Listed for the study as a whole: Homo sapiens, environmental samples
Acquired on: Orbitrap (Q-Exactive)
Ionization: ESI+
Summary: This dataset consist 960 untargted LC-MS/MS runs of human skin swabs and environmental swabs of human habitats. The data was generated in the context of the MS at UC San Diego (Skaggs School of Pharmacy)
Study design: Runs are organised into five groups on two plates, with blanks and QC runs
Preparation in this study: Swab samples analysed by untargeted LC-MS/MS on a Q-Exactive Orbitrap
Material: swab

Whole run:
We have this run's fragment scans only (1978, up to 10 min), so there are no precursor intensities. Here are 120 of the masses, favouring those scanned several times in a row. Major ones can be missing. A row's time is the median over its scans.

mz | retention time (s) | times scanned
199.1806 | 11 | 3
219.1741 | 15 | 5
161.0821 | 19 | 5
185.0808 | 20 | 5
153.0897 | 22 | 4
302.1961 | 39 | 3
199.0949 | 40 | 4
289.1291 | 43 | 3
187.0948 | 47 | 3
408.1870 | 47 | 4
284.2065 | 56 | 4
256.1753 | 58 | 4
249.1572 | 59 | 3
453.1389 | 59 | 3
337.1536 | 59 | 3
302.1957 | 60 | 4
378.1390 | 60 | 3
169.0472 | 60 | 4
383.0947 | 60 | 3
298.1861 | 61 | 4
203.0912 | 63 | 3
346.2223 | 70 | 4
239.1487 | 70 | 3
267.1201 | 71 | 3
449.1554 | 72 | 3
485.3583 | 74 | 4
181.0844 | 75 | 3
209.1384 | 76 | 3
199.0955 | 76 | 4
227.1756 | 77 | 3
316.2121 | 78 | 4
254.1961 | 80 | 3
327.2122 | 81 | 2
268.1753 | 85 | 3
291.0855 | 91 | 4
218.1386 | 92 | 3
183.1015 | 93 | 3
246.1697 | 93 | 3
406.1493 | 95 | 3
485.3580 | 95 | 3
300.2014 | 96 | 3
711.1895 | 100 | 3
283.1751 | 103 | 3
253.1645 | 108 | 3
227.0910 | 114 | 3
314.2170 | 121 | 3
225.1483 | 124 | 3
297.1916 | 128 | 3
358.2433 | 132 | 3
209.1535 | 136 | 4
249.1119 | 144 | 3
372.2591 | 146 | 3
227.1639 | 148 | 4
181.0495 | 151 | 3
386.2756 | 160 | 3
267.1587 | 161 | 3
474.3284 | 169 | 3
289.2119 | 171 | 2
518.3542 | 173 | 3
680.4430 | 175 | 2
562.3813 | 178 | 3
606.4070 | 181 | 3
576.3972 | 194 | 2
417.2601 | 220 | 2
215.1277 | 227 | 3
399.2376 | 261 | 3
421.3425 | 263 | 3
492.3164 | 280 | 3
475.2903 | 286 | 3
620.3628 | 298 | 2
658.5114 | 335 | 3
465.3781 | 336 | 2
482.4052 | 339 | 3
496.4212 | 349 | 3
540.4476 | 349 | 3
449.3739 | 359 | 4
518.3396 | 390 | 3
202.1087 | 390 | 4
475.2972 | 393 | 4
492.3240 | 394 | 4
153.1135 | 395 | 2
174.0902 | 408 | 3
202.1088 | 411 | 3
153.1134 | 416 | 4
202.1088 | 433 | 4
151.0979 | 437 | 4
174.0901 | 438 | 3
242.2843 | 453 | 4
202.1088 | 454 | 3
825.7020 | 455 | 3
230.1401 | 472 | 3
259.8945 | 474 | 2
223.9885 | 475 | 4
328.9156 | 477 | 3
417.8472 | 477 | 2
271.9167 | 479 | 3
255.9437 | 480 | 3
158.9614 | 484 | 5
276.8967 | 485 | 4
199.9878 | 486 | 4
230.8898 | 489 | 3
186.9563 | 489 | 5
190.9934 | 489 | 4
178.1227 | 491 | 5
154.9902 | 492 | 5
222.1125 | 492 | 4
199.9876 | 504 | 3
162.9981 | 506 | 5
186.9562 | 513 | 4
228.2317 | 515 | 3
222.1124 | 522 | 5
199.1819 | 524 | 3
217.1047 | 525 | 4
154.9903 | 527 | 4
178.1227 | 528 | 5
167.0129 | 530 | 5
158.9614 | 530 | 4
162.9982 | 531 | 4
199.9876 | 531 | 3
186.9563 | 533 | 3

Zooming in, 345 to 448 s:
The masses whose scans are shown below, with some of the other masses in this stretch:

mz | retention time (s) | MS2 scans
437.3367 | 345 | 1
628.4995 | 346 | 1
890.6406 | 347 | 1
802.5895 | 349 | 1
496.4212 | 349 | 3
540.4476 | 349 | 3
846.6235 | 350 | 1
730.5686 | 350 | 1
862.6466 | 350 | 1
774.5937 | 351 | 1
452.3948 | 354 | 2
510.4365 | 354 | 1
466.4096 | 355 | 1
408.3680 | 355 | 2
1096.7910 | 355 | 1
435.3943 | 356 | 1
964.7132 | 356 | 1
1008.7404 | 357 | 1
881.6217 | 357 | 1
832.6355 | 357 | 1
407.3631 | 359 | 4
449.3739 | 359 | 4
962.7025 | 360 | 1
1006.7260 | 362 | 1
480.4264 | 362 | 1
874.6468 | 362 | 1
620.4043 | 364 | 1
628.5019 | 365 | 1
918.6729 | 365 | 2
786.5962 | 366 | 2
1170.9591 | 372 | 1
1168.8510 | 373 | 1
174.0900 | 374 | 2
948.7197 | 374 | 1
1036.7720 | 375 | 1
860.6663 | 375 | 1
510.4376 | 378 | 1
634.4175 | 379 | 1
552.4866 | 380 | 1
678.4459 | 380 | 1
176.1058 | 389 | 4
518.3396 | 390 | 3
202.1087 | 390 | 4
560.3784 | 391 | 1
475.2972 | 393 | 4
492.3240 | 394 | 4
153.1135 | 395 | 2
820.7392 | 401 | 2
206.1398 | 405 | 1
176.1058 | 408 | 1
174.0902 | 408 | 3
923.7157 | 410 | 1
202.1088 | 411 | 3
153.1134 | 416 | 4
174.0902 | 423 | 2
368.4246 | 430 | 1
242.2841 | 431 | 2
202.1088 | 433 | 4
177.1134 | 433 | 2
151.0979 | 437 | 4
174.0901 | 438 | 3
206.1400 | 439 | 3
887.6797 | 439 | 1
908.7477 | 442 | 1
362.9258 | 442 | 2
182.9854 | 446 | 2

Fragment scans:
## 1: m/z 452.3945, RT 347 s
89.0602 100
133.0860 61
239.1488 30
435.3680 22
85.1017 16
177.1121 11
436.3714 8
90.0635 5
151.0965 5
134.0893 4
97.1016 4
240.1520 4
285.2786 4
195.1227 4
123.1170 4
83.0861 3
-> [M+NH4]+ of C24H50O6; a weak lead is CCCCCCCCCCCCCCOCCOCCOCCOCCOCCO or something close to it. (p = 0.55).
Peak assignments: 85.1017 C6H13+; 97.1016 C7H13+; 151.0965 C6H15O4+; 239.1488 C10H23O6+; 435.3680 C24H51O6+ (NH3 lost)

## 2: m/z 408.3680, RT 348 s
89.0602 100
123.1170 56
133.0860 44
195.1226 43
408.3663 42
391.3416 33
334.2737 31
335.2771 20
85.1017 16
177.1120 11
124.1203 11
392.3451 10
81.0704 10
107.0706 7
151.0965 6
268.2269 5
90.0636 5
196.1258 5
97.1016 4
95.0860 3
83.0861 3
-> [M+NH4]+ of C22H46O5; a weak lead is 2-[2-[2-(2-tetradecoxyethoxy)ethoxy]ethoxy]ethanol, CCCCCCCCCCCCCCOCCOCCOCCOCCO or something close to it. (p = 0.50). Likely class: Organooxygen compounds.
Peak assignments: 81.0704 C6H9+; 85.1017 C6H13+; 107.0706 C4H11O3+; 123.1170 C9H15+; 151.0965 C6H15O4+; 195.1226 C8H19O5+; 391.3416 C22H47O5+ (NH3 lost); 408.3663 precursor
Ranked candidates for C22H46O5 [M+NH4]+: 2-[2-[2-(2-tetradecoxyethoxy)ethoxy]ethoxy]ethanol, CCCCCCCCCCCCCCOCCOCCOCCOCCO: 29%; none of these: 71%

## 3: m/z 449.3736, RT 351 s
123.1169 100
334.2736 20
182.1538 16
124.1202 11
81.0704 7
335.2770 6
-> [M+H]+ of C27H48N2O3; a weak lead is CCCCCCCCCCCCC1CC(=O)N(C2CC(C)(C)N(C(C)=O)C(C)(C)C2)C1=O or something close to it. (p = 0.52). Likely class: Pyrrolidines.
Peak assignments: 81.0704 C6H9+; 123.1169 C9H15+; 182.1538 C11H20NO+; 334.2736 C21H36NO2+

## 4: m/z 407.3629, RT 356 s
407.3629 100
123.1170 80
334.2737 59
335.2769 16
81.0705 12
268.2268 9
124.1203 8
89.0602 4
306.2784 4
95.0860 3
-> Likely formula C25H46N2O2 ([M+H]+, ion C25H47N2O2+). (p = 0.92).
Peak assignments: 81.0705 C6H9+; 123.1170 C9H15+; 268.2268 C16H30NO2+; 334.2737 C21H36NO2+ (C4H11N lost); 407.3629 precursor
Ranked candidates for C25H46N2O2 [M+H]+: CCCCCCCCCCCCC1CC(=O)N(C2CC(C)(C)NC(C)(C)C2)C1=O: 45%; CCCCCCCCCCCCC1C(=O)CN(C2CC(C)(C)NC(C)(C)C2)C1=O: 7%; CCCCCCCCCCCCC1CC(=O)N(C2CC(C)(C)NC(C)C2C)C1=O: 6%; CCCCCCCCCC(CC)C1CC(=O)N(C2CC(C)(C)NC(C)(C)C2)C1=O: 3%; none of these: 39%

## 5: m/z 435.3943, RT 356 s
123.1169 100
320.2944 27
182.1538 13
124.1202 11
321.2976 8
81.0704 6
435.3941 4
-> Formula C27H50N2O2 ([M+H]+), rings plus double bonds: 4. No structure assigned.
Peak assignments: 81.0704 C6H9+; 123.1169 C9H15+; 182.1538 C11H20NO+; 320.2944 C21H38NO+; 435.3941 precursor

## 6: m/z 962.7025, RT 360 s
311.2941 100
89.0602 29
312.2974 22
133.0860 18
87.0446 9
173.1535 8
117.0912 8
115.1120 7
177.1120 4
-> Likely formula C48H96O17 ([M+NH4]+, ion C48H100NO17+). (p = 0.92).
Peak assignments: 87.0446 C4H7O2+; 89.0602 C4H9O2+; 115.1120 C7H15O+; 117.0912 C6H13O2+; 173.1535 C10H21O2+; 311.2941 C20H39O2+
Ranked candidates for C48H96O17 [M+NH4]+: CCCCCCCCCCCCCCCCCC(=O)OCCOCCOCCOCCOCCOCCOCCOCCOCCOCCOCCOCCOCCOCCOCCO (in silico): 20%; none of these: 80%

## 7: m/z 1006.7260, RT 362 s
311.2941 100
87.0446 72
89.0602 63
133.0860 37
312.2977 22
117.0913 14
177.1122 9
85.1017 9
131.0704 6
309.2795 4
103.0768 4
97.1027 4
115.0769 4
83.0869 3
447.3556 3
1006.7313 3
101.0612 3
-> Likely formula C50H100O18 ([M+NH4]+, ion C50H104NO18+). (p = 0.90).
Peak assignments: 85.1017 C6H13+; 87.0446 C4H7O2+; 89.0602 C4H9O2+; 117.0913 C6H13O2+; 131.0704 C6H11O3+; 309.2795 C20H37O2+; 311.2941 C20H39O2+; 1006.7313 precursor
Ranked candidates for C50H100O18 [M+NH4]+: CCCCCCCCCCCCCCCCCC(=O)OCCOCCOCCOCCOCCOCCOCCOCCOCCOCCOCCOCCOCCOCCOCCOCCO (in silico): 21%; none of these: 79%

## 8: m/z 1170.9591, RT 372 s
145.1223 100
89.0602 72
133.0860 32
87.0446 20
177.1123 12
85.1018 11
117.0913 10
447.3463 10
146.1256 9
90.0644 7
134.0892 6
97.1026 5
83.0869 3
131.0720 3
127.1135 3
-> Small ions: 145.1223 C8H17O2+, 117.0913 C6H13O2+, 89.0602 C4H9O2+, 87.0446 C4H7O2+, 85.1018 C6H13+. No confident formula. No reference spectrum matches.

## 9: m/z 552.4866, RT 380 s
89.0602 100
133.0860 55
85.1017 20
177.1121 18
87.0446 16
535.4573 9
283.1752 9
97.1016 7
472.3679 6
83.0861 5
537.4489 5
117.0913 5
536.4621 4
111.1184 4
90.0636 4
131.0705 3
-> Small ions: 117.0913 C6H13O2+, 97.1016 C7H13+, 89.0602 C4H9O2+, 87.0446 C4H7O2+, 85.1017 C6H13+, 83.0861 C6H11+. No confident formula. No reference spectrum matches.

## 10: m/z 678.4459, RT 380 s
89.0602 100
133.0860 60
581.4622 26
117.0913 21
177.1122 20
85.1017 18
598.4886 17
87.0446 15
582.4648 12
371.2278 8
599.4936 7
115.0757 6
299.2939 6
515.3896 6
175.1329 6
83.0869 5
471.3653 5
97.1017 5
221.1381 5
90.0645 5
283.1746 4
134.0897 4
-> Likely formula C31H64O12S ([M+NH4]+, ion C31H68NO12S+). (p = 0.78).
Peak assignments: 85.1017 C6H13+; 87.0446 C4H7O2+; 89.0602 C4H9O2+; 97.1017 C7H13+; 115.0757 C6H11O2+; 117.0913 C6H13O2+; 175.1329 C9H19O3+; 221.1381 C10H21O5+; 371.2278 C16H35O9+; 581.4622 C31H65O9+ (H3NO3S lost)
Ranked candidates for C31H64O12S [M+NH4]+: CCCCCCCCCCCCCCCOCCOCCOCCOCCOCCOCCOCCOCCOS(=O)(=O)O (in silico): 17%; none of these: 83%

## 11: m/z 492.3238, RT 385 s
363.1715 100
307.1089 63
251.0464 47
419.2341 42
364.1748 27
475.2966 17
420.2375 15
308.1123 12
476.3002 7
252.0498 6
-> [M+NH4]+ of C28H43O4P; best candidate, uncertain: bis(2,4-ditert-butylphenyl) hydrogen phosphate, CC(C)(C)c1ccc(OP(=O)(O)Oc2ccc(C(C)(C)C)cc2C(C)(C)C)c(C(C)(C)C)c1. (p = 0.64). Likely class: Organic phosphoric acids and derivatives.
Peak assignments: 251.0464 C12H12O4P+; 307.1089 C16H20O4P+; 363.1715 C20H28O4P+; 419.2341 C24H36O4P+ (C4H11N lost); 475.2966 C28H44O4P+ (NH3 lost)
Ranked candidates for C28H43O4P [M+NH4]+: bis(2,4-ditert-butylphenyl) hydrogen phosphate, CC(C)(C)c1ccc(OP(=O)(O)Oc2ccc(C(C)(C)C)cc2C(C)(C)C)c(C(C)(C)C)c1: 64%; bis(2,6-ditert-butylphenyl) hydrogen phosphate, CC(C)(C)c1cccc(C(C)(C)C)c1OP(=O)(O)Oc1c(C(C)(C)C)cccc1C(C)(C)C: 4%; bis(3,5-ditert-butylphenyl) hydrogen phosphate, CC(C)(C)c1cc(OP(=O)(O)Oc2cc(C(C)(C)C)cc(C(C)(C)C)c2)cc(C(C)(C)C)c1: 3%; none of these: 29%

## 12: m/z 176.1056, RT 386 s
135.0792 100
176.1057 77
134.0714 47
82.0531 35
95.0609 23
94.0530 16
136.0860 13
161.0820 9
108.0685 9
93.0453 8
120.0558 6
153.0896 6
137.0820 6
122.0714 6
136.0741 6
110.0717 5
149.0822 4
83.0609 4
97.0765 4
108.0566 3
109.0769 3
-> Small ions: 161.0820 C8H9N4+, 137.0820 C6H9N4+, 134.0714 C7H8N3+, 122.0714 C6H8N3+, 120.0558 C6H6N3+, 110.0717 C5H8N3+. No confident formula. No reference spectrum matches.

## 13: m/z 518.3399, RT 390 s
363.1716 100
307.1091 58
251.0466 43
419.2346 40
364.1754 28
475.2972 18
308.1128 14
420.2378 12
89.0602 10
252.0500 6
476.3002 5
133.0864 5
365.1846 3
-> Ion formula probably C30H49NO4P+. (p = 0.70).
Peak assignments: 251.0466 C12H12O4P+; 307.1091 C16H20O4P+; 363.1716 C20H28O4P+; 419.2346 C24H36O4P+ (C6H13N lost); 475.2972 C28H44O4P+ (C2H5N lost)

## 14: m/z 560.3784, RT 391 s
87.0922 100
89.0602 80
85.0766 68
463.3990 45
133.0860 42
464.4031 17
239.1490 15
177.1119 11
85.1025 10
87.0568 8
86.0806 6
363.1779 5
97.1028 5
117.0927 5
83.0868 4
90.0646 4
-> Ion formula probably C29H54NO9+. This spectrum alone may not be enough to confirm it. Some main peaks are unassigned, so the spectrum may be mixed.

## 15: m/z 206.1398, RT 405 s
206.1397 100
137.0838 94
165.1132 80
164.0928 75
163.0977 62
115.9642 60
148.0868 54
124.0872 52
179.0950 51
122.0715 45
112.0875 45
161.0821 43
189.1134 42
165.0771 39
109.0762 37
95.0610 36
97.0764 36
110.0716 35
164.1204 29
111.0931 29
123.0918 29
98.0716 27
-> Ion formula probably C10H16N5+. (p = 0.68).
Peak assignments: 95.0610 C5H7N2+; 97.0764 C5H9N2+; 98.0716 C4H8N3+; 109.0762 C6H9N2+ (C4H7N3 lost); 110.0716 C5H8N3+ (C5H8N2 lost); 112.0875 C5H10N3+ (C5H6N2 lost); 122.0715 C6H8N3+ (C4H8N2 lost); 123.0918 C7H11N2+ (C3H5N3 lost); 124.0872 C6H10N3+ (C4H6N2 lost); 148.0868 C8H10N3+ (C2H6N2 lost); 161.0821 C8H9N4+ (C2H7N lost); 163.0977 C8H11N4+ (C2H5N lost); 164.0928 C7H10N5+ (C3H6 lost); 165.1132 C8H13N4+ (C2H3N lost); 189.1134 C10H13N4+ (NH3 lost); 206.1397 precursor

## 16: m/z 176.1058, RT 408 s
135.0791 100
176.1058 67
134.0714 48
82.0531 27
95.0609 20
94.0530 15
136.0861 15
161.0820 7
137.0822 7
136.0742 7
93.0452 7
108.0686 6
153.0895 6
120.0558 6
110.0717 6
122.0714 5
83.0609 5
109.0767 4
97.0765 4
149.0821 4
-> Small ions: 161.0820 C8H9N4+, 137.0822 C6H9N4+, 134.0714 C7H8N3+, 120.0558 C6H6N3+, 110.0717 C5H8N3+. No confident formula. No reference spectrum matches.

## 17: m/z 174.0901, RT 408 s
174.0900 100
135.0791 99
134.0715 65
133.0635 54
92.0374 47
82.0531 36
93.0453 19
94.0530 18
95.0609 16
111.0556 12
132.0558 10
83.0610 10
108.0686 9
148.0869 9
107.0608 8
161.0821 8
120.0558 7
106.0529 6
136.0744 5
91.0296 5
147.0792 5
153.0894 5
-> Small ions: 161.0821 C8H9N4+, 134.0715 C7H8N3+, 132.0558 C7H6N3+, 120.0558 C6H6N3+, 107.0608 C6H7N2+. No confident formula. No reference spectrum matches.

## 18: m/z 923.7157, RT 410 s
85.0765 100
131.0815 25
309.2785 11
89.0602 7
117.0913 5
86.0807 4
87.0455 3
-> Small ions: 131.0815 C5H11N2O2+, 117.0913 C6H13O2+, 89.0602 C4H9O2+, 85.0765 C4H9N2+. No confident formula. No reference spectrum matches.

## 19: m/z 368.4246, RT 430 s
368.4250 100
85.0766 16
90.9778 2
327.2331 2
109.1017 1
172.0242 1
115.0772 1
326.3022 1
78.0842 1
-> Small ions: 109.1017 C8H13+, 85.0766 C4H9N2+. No confident formula. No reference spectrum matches.

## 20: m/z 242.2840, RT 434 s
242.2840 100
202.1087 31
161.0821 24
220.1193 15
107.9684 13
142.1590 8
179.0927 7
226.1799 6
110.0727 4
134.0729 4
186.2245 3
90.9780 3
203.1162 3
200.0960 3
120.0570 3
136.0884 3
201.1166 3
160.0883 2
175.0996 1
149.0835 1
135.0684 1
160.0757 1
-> Ion formula probably C16H36N+.

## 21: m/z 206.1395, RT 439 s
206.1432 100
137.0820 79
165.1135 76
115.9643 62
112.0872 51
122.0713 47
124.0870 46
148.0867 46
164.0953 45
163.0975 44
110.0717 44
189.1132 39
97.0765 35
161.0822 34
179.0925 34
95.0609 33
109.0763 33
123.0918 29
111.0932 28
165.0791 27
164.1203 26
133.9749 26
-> Losses from the precursor: NH3 to 189.1132, C2H7N to 161.0822. Small ions: 165.1135 C8H13N4+, 161.0822 C8H9N4+, 148.0867 C8H10N3+, 137.0820 C6H9N4+, 124.0870 C6H10N3+, 123.0918 C7H11N2+, 122.0713 C6H8N3+, 112.0872 C5H10N3+, 110.0717 C5H8N3+, 109.0763 C6H9N2+, 97.0765 C5H9N2+, 95.0609 C5H7N2+. No confident formula. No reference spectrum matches.

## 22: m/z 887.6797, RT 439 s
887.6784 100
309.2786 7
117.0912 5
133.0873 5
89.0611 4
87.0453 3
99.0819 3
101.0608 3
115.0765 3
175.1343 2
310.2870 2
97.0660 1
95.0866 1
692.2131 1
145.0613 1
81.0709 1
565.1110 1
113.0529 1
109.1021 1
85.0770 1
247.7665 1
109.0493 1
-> Small ions: 145.0613 C5H9N2O3+, 117.0912 C6H13O2+, 109.0493 C3H9O4+. No confident formula. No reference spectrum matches.

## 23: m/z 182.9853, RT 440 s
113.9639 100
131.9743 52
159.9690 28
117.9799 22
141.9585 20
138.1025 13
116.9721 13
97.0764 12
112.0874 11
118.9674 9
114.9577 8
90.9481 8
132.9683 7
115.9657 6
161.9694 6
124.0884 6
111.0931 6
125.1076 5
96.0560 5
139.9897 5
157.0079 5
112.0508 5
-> Likely inorganic or metal-containing ion. (p = 0.80)

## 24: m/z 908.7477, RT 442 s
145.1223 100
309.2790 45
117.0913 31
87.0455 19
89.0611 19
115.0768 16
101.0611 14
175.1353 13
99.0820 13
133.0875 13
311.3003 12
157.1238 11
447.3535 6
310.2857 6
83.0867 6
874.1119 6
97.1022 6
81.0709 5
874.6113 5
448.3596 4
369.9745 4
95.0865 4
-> Small ions: 145.1223 C8H17O2+, 117.0913 C6H13O2+. No confident formula. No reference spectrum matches.

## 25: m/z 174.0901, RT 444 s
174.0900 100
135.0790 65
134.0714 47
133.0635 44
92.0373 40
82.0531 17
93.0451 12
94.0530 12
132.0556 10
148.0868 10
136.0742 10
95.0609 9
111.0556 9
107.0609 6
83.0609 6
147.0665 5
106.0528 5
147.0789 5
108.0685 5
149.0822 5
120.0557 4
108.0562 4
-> Small ions: 147.0665 C7H7N4+, 134.0714 C7H8N3+, 132.0556 C7H6N3+, 120.0557 C6H6N3+, 108.0562 C5H6N3+, 107.0609 C6H7N2+. No confident formula. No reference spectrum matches.

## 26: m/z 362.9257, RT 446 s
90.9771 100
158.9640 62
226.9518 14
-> Likely salt cluster ion. (p = 0.94)

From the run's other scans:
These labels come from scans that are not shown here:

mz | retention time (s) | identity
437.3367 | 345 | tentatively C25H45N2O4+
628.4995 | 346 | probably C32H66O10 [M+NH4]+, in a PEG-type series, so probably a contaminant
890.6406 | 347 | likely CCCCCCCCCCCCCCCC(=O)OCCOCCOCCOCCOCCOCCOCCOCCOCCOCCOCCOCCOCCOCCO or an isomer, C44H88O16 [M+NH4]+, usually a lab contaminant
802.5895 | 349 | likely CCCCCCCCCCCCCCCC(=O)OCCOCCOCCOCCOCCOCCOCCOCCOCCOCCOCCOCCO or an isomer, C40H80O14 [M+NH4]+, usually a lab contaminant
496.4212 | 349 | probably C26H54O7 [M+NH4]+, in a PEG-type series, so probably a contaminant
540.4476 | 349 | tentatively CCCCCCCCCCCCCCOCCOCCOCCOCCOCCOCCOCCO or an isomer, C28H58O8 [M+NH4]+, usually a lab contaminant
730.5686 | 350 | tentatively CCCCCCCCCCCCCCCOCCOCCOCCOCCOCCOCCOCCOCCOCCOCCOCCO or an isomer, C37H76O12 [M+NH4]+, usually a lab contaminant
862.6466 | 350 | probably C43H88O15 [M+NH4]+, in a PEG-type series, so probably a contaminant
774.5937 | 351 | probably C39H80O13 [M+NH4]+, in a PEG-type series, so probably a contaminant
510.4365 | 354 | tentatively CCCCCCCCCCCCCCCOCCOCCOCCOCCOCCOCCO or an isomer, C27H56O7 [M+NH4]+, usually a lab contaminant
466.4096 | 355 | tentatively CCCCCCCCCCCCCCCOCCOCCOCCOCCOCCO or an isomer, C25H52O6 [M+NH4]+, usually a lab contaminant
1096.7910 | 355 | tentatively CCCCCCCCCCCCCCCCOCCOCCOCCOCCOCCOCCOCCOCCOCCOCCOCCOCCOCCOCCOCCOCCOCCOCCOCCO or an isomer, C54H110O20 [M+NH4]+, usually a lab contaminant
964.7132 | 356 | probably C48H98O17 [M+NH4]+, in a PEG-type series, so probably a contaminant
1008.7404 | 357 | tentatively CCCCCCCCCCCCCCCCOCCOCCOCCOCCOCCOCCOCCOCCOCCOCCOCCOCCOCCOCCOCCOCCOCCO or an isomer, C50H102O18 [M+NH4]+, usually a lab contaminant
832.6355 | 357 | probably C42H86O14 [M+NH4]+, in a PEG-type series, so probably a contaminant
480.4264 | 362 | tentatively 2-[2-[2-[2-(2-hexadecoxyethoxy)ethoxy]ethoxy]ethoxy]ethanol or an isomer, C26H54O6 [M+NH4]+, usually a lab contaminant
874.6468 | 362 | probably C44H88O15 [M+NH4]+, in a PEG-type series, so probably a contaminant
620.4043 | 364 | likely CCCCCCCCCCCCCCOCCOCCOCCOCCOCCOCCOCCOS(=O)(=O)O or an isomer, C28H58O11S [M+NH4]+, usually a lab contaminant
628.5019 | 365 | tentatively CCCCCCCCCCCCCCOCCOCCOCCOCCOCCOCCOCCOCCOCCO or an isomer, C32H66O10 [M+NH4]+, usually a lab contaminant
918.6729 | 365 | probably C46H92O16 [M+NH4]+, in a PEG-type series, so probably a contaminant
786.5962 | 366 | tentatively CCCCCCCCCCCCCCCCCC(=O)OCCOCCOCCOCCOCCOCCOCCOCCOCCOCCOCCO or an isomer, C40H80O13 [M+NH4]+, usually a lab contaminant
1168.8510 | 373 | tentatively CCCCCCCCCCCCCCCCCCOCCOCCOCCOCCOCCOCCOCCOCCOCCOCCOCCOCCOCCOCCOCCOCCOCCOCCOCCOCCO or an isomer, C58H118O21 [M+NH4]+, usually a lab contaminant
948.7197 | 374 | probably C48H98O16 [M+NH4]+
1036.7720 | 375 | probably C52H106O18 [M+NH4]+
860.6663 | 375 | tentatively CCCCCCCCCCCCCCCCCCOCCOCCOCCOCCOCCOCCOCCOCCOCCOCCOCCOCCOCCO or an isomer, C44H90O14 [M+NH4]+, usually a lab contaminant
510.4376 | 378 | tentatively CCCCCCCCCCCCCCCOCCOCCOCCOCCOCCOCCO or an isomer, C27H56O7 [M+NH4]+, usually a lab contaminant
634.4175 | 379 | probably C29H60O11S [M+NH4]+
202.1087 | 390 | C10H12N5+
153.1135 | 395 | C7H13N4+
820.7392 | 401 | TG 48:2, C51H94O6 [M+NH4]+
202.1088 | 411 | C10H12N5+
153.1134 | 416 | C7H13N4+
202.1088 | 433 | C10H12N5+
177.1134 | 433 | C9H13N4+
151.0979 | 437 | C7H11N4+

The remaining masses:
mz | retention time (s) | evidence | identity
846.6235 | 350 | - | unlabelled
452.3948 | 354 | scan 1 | tentatively CCCCCCCCCCCCCCOCCOCCOCCOCCOCCO or an isomer, C24H50O6 [M+NH4]+, usually a lab contaminant
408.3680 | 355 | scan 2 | tentatively 2-[2-[2-(2-tetradecoxyethoxy)ethoxy]ethoxy]ethanol or an isomer, C22H46O5 [M+NH4]+, usually a lab contaminant
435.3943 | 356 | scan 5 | probably C27H50N2O2 [M+H]+
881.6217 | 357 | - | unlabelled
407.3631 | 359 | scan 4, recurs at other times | probably C25H46N2O2 [M+H]+ (perhaps background, or a peak's tail)
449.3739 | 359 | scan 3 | tentatively CCCCCCCCCCCCC1CC(=O)N(C2CC(C)(C)N(C(C)=O)C(C)(C)C2)C1=O or an isomer, C27H48N2O3 [M+H]+, usually a lab contaminant
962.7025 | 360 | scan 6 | probably C48H96O17 [M+NH4]+, in a PEG-type series, so probably a contaminant
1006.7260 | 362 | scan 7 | probably C50H100O18 [M+NH4]+, in a PEG-type series, so probably a contaminant
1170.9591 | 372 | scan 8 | unlabelled
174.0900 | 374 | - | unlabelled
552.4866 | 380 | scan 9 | unlabelled
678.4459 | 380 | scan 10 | probably C31H64O12S [M+NH4]+
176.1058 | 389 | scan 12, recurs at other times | unlabelled (perhaps background, or a peak's tail)
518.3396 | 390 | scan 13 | tentatively C30H49NO4P+
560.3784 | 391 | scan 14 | tentatively C29H54NO9+ (the spectrum may be mixed)
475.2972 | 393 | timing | probably [M+H]+ of the molecule that gives 492.3240 (C28H43O4P), usually a lab contaminant
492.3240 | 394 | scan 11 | tentatively bis(2,4-ditert-butylphenyl) hydrogen phosphate, C28H43O4P [M+NH4]+, usually a lab contaminant
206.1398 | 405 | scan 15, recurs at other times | tentatively C10H16N5+ (perhaps background, or a peak's tail)
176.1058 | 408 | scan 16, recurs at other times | unlabelled (perhaps background, or a peak's tail)
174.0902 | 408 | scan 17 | unlabelled
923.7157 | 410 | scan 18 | unlabelled
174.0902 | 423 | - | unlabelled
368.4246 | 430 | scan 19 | unlabelled
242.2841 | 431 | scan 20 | tentatively C16H36N+
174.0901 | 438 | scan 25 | unlabelled
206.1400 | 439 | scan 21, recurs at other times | unlabelled (perhaps background, or a peak's tail)
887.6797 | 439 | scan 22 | unlabelled
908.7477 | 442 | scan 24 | unlabelled
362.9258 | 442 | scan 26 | probably a salt cluster ion
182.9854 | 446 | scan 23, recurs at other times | probably an inorganic or metal-containing ion (perhaps background, or a peak's tail)

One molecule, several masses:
- At 394 s, 2 masses probably come from one molecule, tentatively bis(2,4-ditert-butylphenyl) hydrogen phosphate (C28H43O4P), usually a lab contaminant: 492.3240 [M+NH4]+ and 475.2972 [M+H]+.